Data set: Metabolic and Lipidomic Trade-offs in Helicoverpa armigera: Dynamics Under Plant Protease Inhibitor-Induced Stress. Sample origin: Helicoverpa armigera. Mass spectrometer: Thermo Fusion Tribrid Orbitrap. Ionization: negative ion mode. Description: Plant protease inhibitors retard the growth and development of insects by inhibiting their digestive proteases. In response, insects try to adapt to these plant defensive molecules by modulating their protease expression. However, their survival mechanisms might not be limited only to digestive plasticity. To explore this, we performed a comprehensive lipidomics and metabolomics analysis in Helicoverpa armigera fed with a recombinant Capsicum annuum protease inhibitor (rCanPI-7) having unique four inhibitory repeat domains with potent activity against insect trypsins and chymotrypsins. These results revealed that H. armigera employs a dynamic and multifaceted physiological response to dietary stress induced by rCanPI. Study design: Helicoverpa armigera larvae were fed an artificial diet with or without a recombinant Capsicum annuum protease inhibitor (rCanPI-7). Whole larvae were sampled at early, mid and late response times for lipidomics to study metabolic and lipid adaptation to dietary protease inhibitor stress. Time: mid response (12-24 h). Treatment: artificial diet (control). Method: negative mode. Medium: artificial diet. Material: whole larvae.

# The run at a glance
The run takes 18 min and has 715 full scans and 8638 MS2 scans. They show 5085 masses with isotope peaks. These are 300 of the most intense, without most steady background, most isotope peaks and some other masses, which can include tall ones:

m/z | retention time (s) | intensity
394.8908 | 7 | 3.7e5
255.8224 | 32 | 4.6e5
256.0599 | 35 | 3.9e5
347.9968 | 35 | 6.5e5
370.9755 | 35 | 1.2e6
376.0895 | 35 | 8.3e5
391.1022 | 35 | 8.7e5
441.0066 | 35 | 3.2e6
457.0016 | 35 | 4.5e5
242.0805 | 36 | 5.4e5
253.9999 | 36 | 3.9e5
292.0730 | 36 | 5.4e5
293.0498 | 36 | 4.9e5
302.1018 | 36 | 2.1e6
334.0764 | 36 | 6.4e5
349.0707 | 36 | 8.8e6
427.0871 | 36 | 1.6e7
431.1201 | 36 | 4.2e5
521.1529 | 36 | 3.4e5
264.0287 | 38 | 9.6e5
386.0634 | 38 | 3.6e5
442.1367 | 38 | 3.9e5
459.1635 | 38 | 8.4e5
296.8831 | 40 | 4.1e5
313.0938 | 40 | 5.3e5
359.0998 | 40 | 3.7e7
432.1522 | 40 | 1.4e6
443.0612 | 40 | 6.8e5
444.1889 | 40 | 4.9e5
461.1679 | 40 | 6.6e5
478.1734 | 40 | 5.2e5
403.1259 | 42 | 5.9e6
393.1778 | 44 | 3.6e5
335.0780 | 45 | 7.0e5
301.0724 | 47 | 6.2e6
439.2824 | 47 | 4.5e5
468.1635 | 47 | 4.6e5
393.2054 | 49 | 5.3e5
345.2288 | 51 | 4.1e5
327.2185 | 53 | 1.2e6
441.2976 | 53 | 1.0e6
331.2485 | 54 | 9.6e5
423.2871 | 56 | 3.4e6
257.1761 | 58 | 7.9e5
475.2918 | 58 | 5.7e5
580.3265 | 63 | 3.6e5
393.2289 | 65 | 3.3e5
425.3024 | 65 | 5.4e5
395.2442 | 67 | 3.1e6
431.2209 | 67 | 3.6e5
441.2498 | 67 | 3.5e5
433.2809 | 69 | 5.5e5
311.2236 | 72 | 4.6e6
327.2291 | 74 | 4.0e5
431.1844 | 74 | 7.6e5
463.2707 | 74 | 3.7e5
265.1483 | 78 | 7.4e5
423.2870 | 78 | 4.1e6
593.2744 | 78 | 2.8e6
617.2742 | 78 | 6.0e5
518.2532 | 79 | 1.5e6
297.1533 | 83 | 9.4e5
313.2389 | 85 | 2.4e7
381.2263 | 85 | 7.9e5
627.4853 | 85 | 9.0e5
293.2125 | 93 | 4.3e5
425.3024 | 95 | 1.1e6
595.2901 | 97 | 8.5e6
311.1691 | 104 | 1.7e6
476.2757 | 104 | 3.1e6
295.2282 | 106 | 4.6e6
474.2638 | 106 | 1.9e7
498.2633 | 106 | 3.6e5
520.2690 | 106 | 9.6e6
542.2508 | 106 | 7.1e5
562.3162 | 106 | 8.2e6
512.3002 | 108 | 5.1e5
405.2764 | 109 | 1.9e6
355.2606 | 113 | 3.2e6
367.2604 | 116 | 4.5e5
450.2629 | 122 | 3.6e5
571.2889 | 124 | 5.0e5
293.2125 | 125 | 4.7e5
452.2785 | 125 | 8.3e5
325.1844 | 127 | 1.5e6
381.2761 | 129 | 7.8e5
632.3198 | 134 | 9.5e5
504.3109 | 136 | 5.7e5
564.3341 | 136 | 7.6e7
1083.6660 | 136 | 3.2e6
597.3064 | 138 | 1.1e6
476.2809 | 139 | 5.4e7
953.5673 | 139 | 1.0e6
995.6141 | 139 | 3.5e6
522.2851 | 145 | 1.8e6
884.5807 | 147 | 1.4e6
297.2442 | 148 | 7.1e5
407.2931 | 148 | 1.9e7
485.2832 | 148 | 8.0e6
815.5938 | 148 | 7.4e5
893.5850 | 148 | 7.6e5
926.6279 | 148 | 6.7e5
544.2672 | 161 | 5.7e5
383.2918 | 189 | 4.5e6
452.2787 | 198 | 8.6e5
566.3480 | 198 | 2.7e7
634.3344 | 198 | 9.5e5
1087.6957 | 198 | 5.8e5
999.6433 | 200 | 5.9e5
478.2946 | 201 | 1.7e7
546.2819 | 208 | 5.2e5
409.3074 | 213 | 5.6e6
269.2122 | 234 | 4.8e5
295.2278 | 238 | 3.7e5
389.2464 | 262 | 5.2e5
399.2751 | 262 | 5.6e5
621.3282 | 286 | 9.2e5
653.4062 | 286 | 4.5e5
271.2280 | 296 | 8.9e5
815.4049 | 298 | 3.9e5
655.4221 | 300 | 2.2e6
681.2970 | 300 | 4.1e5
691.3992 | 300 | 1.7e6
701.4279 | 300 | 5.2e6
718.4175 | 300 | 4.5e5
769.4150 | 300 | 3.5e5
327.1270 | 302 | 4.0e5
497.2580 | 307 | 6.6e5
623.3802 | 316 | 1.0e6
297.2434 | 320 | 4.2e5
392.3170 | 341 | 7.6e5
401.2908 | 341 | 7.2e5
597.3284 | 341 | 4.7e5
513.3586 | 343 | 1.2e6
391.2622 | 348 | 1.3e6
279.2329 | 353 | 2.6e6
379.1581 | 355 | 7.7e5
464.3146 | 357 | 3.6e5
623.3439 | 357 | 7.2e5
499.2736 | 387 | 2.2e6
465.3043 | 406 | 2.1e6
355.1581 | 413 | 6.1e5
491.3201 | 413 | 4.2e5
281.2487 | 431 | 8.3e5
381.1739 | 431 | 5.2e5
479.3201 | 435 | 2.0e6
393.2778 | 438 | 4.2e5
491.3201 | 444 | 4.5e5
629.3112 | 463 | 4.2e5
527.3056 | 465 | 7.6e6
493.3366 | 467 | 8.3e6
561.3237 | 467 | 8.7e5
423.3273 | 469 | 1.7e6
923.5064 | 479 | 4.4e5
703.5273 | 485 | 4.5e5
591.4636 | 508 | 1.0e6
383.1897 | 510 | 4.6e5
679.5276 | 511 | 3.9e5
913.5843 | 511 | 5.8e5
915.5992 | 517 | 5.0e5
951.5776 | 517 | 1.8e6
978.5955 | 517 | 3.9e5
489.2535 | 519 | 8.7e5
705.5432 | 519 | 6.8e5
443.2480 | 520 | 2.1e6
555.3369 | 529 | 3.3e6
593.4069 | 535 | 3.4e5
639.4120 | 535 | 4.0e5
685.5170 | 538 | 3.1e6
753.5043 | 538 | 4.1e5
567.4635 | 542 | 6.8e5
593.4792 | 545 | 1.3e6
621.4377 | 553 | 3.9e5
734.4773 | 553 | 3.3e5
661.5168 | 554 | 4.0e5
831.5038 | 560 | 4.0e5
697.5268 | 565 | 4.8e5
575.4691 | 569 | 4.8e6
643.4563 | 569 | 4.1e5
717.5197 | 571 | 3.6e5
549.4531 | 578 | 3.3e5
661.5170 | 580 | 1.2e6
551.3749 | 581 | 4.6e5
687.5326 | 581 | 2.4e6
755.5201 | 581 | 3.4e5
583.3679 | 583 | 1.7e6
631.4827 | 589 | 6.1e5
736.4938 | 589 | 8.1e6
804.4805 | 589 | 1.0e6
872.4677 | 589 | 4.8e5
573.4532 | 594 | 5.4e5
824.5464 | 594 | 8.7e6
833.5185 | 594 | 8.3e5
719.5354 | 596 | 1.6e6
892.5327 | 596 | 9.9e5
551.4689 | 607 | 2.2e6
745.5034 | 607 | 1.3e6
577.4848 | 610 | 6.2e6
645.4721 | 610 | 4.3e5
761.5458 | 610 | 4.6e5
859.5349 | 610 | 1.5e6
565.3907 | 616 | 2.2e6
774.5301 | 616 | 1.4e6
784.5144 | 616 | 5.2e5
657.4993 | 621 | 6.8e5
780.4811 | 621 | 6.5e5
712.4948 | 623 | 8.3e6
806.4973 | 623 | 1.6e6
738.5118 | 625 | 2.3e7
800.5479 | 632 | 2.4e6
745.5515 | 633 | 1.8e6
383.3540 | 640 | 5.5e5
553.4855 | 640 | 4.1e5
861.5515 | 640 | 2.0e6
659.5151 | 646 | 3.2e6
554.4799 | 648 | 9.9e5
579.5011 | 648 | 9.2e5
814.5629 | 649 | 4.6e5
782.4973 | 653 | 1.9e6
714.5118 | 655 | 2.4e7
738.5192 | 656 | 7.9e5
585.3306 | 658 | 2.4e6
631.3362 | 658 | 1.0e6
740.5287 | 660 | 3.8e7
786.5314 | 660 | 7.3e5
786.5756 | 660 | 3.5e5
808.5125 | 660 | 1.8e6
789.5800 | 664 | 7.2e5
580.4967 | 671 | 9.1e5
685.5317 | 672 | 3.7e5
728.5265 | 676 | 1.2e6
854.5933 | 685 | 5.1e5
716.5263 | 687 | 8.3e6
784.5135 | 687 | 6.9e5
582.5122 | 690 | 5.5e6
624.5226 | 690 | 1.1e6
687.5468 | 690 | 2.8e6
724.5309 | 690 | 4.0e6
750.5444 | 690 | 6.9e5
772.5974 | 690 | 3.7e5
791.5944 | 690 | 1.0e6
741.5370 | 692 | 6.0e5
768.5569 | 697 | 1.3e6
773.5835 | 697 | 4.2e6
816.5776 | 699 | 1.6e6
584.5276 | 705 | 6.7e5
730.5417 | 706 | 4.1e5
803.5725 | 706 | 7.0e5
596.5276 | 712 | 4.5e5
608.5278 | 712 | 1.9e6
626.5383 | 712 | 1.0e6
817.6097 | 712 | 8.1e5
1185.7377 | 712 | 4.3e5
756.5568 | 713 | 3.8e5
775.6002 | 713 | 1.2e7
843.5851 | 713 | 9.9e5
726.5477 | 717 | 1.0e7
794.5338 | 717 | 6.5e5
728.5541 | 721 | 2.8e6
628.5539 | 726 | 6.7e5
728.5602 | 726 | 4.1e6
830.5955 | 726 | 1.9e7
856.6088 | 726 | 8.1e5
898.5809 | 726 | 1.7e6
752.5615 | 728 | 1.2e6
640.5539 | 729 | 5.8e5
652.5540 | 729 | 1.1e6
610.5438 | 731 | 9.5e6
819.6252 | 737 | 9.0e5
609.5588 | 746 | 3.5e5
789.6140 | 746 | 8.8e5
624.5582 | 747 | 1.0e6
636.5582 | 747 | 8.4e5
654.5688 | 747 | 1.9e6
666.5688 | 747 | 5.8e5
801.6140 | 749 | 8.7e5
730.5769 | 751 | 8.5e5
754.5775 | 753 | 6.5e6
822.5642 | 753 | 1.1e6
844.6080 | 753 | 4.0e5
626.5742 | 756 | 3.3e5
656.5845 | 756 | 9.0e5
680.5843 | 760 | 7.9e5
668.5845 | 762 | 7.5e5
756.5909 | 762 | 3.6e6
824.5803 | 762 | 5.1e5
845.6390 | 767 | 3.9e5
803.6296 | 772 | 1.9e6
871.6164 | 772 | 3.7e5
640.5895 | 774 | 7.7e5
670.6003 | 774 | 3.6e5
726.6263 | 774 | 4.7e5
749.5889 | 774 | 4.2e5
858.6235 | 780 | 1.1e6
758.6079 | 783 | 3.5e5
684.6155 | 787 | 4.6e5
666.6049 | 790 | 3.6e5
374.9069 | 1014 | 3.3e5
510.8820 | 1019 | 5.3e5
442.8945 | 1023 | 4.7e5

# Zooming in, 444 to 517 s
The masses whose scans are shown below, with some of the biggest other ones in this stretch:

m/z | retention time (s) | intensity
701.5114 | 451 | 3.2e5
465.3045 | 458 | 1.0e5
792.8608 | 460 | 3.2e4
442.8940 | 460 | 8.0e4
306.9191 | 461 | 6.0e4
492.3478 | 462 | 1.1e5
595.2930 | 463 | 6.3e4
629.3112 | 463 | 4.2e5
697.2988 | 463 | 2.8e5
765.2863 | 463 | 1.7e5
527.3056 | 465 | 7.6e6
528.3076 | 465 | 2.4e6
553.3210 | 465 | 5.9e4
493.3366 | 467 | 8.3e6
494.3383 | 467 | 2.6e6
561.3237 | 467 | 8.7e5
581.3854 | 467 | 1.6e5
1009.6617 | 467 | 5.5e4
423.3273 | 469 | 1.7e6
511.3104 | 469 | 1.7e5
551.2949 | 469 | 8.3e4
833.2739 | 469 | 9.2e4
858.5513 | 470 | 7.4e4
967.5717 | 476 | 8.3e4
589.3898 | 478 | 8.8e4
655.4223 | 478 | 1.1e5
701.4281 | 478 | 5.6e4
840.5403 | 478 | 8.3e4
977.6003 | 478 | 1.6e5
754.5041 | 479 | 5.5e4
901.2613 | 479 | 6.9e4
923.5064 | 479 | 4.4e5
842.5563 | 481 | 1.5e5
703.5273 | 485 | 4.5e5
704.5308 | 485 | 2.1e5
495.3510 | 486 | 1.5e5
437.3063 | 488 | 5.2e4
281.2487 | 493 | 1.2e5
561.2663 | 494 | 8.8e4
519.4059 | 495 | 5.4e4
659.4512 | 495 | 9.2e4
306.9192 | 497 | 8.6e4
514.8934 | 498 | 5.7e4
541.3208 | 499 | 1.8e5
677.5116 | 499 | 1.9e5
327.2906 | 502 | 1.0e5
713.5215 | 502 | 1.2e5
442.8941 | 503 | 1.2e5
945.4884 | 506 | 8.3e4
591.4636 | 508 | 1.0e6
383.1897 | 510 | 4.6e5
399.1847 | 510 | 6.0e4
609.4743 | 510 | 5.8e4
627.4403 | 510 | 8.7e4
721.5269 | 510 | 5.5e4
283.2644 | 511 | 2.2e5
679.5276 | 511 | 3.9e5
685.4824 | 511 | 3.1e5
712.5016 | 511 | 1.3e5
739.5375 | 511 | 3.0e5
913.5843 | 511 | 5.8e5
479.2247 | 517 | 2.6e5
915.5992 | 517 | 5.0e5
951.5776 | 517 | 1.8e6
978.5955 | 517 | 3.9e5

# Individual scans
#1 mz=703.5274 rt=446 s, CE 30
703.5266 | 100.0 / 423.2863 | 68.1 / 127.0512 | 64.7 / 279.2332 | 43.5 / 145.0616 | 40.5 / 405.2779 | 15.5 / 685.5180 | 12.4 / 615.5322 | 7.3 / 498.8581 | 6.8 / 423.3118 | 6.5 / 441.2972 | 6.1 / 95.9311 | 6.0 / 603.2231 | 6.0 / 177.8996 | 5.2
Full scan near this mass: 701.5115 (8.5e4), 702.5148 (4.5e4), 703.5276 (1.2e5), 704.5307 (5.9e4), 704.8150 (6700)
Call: Tentative composition C41H71N2O7-.

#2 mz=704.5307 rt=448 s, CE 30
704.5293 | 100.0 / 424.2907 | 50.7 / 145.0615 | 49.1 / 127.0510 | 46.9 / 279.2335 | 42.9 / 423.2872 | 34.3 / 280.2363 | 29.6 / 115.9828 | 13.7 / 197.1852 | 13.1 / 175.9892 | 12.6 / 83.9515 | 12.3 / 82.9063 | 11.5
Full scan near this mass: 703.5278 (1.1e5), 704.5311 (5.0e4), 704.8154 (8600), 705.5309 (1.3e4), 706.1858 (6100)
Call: Tentative composition C41H71N2O7-. The selected precursor is its M+1 isotope peak.

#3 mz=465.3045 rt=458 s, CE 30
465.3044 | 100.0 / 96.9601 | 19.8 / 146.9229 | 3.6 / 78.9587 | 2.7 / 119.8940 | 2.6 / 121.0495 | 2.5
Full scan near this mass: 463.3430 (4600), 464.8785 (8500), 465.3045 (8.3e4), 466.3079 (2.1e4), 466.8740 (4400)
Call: [M-H]- of C27H46O4S; a weak lead is cholesterol sulfate, CC(C)CCCC(C)C1CCC2C3CC=C4CC(OS(=O)(=O)O)CCC4(C)C3CCC12C or something close to it. Likely class: Steroids and steroid derivatives.
Structure candidates for C27H46O4S [M-H]-, most likely first: cholesterol sulfate, CC(C)CCCC(C)C1CCC2C3CC=C4CC(OS(=O)(=O)O)CCC4(C)C3CCC12C, p=0.41; CC(CCC(C)(C)C)C1CCC2C3CC=C4CC(OS(=O)(=O)O)CCC4(C)C3CCC12C, p=0.07; CC(C)CCCC(C)C1CC2C3CC=C4CC(OS(=O)(=O)O)CCC4(C)C3CCC2(C)C1, p=0.06; 5a-cholest-7-en-3b-ol sulfate, CC(C)CCCC(C)C1CCC2C3=CCC4CC(OS(=O)(=O)O)CCC4(C)C3CCC21C, p=0.04; none of these, p=0.42

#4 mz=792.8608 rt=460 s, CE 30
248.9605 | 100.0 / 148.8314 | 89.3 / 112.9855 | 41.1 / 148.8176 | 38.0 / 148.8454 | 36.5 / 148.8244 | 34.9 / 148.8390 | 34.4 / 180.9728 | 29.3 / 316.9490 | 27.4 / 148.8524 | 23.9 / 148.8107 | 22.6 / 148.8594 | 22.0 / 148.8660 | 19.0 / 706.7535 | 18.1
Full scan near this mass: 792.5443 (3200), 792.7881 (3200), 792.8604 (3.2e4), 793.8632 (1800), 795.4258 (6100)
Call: Reads as salt cluster ion (C12O12F18Na5-).

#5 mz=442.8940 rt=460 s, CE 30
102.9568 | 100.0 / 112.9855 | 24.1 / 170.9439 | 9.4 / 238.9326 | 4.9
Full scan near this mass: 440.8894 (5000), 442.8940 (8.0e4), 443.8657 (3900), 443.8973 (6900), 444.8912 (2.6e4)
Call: Reads as inorganic or metal-containing ion.

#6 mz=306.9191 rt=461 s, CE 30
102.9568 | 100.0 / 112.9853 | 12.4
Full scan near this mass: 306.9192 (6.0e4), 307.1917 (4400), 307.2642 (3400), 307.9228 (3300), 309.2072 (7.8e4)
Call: Reads as inorganic or metal-containing ion.

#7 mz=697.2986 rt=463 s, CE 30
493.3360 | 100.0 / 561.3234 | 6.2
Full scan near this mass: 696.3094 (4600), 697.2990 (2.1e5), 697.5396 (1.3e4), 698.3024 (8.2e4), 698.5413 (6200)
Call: Candidate ion formulas, none certain: C36H45N2O12-, score 0.30. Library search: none.

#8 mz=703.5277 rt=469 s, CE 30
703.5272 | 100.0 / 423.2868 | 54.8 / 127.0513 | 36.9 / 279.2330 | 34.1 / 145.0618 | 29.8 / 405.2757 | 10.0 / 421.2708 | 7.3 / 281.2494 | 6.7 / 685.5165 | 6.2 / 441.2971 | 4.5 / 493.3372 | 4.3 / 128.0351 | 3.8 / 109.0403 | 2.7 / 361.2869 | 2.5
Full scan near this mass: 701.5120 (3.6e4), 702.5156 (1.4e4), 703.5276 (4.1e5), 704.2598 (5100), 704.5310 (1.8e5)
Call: Tentative composition C41H71N2O7-.

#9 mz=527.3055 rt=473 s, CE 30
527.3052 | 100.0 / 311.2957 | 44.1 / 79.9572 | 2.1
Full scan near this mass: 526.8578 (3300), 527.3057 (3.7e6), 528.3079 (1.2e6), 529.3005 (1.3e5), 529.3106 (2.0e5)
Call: Likely formula C28H48O7S ([M-H]-, ion C28H47O7S-).

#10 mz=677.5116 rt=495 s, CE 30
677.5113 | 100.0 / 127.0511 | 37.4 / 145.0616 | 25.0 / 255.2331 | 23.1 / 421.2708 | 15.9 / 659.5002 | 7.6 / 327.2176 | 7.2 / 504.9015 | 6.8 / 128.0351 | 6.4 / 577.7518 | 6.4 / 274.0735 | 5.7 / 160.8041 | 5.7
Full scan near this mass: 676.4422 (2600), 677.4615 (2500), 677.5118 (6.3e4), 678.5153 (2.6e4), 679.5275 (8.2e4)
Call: Tentative composition C39H69N2O7-. Likely class: Carboxylic acids and derivatives.

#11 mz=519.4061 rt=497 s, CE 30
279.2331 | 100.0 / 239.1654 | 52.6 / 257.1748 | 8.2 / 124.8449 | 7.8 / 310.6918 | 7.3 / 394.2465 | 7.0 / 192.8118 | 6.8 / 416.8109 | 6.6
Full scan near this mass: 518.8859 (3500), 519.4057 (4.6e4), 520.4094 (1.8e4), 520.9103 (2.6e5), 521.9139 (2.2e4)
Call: Tentative composition C32H55O5-.

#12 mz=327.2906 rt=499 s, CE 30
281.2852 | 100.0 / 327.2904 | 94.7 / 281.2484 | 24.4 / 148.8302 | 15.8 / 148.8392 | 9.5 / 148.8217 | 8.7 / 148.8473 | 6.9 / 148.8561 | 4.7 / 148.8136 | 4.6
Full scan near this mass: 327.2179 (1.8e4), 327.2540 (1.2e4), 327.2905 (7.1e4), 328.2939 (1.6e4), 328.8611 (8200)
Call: Ion formula C20H39O3-; adduct and structure open.

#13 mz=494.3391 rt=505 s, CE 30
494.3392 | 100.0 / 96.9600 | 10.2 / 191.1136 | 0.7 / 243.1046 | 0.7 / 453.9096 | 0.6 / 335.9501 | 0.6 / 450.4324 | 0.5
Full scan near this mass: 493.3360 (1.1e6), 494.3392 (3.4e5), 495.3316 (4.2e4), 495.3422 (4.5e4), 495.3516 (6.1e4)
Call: [M-H]- of C29H50O4S; probably beta-Sitosteryl sulfate, CCC(CCC(C)C1CCC2C3CC=C4CC(OS(=O)(=O)O)CCC4(C)C3CCC12C)C(C)C or a near isomer. Likely class: Steroids and steroid derivatives. The selected precursor is its M+1 isotope peak.

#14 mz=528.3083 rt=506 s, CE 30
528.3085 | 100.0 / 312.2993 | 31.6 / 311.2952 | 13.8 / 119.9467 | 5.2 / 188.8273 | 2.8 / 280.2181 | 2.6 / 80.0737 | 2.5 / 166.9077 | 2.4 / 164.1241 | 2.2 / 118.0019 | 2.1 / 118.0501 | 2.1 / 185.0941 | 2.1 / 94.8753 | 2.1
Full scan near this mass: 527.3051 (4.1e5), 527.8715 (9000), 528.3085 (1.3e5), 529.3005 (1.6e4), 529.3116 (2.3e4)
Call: Tentative composition C28H47O7S-. The selected precursor is its M+1 isotope peak.

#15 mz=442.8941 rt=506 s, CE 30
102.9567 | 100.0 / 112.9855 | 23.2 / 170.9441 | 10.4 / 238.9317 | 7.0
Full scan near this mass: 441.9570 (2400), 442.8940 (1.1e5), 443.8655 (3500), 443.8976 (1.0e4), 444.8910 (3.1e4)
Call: Reads as inorganic or metal-containing ion.

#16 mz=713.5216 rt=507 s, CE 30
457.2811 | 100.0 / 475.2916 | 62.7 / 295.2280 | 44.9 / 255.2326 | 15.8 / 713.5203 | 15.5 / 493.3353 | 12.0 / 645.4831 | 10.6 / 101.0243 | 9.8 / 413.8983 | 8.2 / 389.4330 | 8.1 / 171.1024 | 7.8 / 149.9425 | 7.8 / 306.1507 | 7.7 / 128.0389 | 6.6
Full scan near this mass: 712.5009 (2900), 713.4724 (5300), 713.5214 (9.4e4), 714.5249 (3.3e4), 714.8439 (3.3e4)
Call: Likely formula C40H74O10 ([M-H]-, ion C40H73O10-).

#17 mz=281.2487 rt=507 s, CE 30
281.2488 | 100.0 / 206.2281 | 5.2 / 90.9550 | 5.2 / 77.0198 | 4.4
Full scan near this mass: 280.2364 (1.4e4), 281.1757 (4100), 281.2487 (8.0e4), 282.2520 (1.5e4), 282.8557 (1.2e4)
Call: Ion formula C18H33O2-; adduct and structure open.

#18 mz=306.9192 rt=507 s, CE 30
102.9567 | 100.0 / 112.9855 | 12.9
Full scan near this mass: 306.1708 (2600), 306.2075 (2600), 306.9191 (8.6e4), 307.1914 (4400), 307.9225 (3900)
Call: Reads as inorganic or metal-containing ion.

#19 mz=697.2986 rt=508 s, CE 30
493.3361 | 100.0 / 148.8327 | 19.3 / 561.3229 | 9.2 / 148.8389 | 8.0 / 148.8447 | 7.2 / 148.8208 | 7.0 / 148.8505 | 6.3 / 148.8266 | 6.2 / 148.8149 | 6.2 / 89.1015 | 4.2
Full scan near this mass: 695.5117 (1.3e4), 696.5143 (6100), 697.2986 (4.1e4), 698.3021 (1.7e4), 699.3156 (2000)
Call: Candidate ion formulas, none certain: C36H45N2O12-, score 0.09. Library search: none.

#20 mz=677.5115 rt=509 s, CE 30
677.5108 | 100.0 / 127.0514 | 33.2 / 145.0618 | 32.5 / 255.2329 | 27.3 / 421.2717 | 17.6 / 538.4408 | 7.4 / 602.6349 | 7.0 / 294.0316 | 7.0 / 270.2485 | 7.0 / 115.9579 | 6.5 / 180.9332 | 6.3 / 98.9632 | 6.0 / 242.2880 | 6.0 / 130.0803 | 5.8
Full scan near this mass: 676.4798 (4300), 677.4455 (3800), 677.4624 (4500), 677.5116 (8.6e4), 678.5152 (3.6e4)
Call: Formula: undetermined. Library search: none.

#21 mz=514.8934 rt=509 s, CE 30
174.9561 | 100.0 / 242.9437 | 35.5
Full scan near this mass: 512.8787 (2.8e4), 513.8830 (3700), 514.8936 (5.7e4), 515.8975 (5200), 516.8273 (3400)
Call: Reads as inorganic or metal-containing ion.

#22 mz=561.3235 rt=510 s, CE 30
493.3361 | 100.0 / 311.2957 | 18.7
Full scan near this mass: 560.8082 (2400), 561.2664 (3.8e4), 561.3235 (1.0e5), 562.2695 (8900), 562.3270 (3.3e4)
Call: Tentative composition C30H50NaO6S-. Another ion of the same compound would help confirm this.

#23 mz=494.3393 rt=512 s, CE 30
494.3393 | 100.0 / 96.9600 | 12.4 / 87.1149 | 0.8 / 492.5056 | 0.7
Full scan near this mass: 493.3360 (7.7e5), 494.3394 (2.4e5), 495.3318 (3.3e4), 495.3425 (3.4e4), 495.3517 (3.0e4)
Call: [M-H]- of C29H50O4S; probably beta-Sitosteryl sulfate, CCC(CCC(C)C1CCC2C3CC=C4CC(OS(=O)(=O)O)CCC4(C)C3CCC12C)C(C)C or a near isomer. Likely class: Steroids and steroid derivatives. The selected precursor is its M+1 isotope peak.

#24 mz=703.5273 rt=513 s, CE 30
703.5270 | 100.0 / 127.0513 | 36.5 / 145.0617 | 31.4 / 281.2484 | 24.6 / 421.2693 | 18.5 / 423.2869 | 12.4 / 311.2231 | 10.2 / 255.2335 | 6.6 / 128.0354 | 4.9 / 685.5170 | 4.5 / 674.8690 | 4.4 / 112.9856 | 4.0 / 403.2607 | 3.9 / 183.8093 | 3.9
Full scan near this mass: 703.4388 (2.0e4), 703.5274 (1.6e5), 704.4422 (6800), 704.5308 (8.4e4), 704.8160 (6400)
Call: Neutral losses: H2O to 685.5170. Tentative composition C41H71N2O7-.

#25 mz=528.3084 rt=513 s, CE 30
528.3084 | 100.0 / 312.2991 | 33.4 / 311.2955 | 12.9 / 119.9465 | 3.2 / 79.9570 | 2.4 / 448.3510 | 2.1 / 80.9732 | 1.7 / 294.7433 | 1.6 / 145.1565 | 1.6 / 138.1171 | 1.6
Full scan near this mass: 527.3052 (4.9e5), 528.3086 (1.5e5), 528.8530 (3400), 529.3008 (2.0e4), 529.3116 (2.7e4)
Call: Tentative composition C28H47O7S-. The selected precursor is its M+1 isotope peak.

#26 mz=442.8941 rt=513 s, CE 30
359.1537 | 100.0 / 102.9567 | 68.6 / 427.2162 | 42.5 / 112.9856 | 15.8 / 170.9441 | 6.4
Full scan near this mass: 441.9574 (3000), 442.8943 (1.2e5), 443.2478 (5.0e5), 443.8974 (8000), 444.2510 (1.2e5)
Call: Reads as inorganic or metal-containing ion. The spectrum may be mixed.

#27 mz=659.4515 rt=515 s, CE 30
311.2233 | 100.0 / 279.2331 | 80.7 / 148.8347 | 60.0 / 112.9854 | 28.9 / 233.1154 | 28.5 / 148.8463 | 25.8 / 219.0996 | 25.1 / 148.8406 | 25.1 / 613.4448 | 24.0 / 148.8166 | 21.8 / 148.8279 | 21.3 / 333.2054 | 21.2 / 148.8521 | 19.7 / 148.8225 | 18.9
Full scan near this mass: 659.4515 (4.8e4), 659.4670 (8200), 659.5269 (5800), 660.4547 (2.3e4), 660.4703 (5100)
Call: Neutral losses: CH2O2 to 613.4448. Tentative composition C37H64NaO8-. Another ion of the same compound would help confirm this.

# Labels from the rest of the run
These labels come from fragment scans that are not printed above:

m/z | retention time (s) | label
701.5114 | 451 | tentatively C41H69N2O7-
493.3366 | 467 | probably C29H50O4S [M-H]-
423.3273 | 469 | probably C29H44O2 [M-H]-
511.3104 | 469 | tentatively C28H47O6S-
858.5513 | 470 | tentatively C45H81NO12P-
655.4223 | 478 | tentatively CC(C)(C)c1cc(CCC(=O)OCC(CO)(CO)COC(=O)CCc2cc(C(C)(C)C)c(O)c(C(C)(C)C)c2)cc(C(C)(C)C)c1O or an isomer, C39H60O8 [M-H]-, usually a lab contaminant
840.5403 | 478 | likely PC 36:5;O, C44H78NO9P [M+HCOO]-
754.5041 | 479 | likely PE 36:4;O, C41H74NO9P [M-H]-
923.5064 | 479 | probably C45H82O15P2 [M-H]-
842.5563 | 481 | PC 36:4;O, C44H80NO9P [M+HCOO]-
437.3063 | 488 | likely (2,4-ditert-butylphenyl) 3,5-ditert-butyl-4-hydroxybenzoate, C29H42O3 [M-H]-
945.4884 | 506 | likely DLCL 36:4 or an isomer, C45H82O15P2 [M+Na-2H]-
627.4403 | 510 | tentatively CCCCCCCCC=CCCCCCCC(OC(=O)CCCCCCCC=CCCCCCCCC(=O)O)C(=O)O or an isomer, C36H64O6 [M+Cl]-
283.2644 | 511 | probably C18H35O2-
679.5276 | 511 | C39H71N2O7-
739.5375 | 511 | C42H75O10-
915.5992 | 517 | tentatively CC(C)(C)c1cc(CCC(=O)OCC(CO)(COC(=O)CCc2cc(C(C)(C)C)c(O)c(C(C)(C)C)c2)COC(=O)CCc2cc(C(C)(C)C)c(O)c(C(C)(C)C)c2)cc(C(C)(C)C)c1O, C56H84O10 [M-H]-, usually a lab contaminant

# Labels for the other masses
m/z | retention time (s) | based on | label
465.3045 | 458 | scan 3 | tentatively cholesterol sulfate or an isomer, C27H46O4S [M-H]-
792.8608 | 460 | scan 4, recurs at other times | probably a salt cluster ion (perhaps background, or a peak's tail)
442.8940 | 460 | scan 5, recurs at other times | probably an inorganic or metal-containing ion (perhaps background, or a peak's tail)
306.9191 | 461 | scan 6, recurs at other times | probably an inorganic or metal-containing ion (perhaps background, or a peak's tail)
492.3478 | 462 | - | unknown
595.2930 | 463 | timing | probably [M-H+HCOONa]- of the molecule that gives 527.3056 (C28H48O7S)
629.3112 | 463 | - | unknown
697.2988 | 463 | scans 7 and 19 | unknown
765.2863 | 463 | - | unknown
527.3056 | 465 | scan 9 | probably C28H48O7S [M-H]-
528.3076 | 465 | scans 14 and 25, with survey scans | probably an isotope peak of 527.3056
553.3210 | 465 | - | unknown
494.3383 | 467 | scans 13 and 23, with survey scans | probably an isotope peak of 493.3366
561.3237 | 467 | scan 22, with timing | probably [M-H+HCOONa]- of the molecule that gives 493.3366 (C29H50O4S)
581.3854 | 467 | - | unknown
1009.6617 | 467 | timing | probably [2M+Na-2H]- of the molecule that gives 493.3366 (C29H50O4S)
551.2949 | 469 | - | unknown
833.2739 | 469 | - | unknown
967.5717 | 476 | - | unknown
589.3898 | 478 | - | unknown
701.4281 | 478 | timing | probably [M+HCOO]- of the molecule that gives 655.4223 (C39H60O8), usually a lab contaminant
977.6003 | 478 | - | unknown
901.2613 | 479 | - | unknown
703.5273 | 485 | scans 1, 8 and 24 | tentatively C41H71N2O7-
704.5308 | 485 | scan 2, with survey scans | probably an isotope peak of 703.5273
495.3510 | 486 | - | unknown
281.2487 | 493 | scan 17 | probably C18H33O2-
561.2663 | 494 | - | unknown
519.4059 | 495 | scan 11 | tentatively C32H55O5-
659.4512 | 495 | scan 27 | tentatively C37H64NaO8-
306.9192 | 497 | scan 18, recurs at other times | probably an inorganic or metal-containing ion (perhaps background, or a peak's tail)
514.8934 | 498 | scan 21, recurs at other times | probably an inorganic or metal-containing ion (perhaps background, or a peak's tail)
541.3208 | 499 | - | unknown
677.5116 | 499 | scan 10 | tentatively C39H69N2O7-
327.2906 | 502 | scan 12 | C20H39O3-
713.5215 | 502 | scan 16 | probably C40H74O10 [M-H]-
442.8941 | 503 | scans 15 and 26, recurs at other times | probably an inorganic or metal-containing ion (perhaps background, or a peak's tail)
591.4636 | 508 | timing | probably [M-H]- of the molecule that gives 627.4403 (C36H64O6)
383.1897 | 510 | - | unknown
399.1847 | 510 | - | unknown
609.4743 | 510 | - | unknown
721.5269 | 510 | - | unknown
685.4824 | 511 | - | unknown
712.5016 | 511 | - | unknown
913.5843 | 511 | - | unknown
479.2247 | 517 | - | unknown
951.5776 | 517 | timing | probably [M+Cl]- of the molecule that gives 915.5992 (C56H84O10), usually a lab contaminant
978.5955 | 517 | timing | probably [M+NO3]- of the molecule that gives 915.5992 (C56H84O10), usually a lab contaminant

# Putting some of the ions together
- At 465 s, 2 masses probably come from one molecule, C28H48O7S: 527.3056 [M-H]- and 595.2930 [M-H+HCOONa]-.
- At 467 s, 3 masses probably come from one molecule, C29H50O4S: 493.3366 [M-H]-, 561.3237 [M-H+HCOONa]- and 1009.6617 [2M+Na-2H]-.
- At 478 s, 2 masses probably come from one molecule, tentatively CC(C)(C)c1cc(CCC(=O)OCC(CO)(CO)COC(=O)CCc2cc(C(C)(C)C)c(O)c(C(C)(C)C)c2)cc(C(C)(C)C)c1O or an isomer (C39H60O8), usually a lab contaminant: 655.4223 [M-H]- and 701.4281 [M+HCOO]-.
- At 510 s, 2 masses probably come from one molecule, tentatively CCCCCCCCC=CCCCCCCC(OC(=O)CCCCCCCC=CCCCCCCCC(=O)O)C(=O)O or an isomer (C36H64O6): 627.4403 [M+Cl]- and 591.4636 [M-H]-.
- At 517 s, 3 masses probably come from one molecule, tentatively CC(C)(C)c1cc(CCC(=O)OCC(CO)(COC(=O)CCc2cc(C(C)(C)C)c(O)c(C(C)(C)C)c2)COC(=O)CCc2cc(C(C)(C)C)c(O)c(C(C)(C)C)c2)cc(C(C)(C)C)c1O (C56H84O10), usually a lab contaminant: 915.5992 [M-H]-, 951.5776 [M+Cl]- and 978.5955 [M+NO3]-.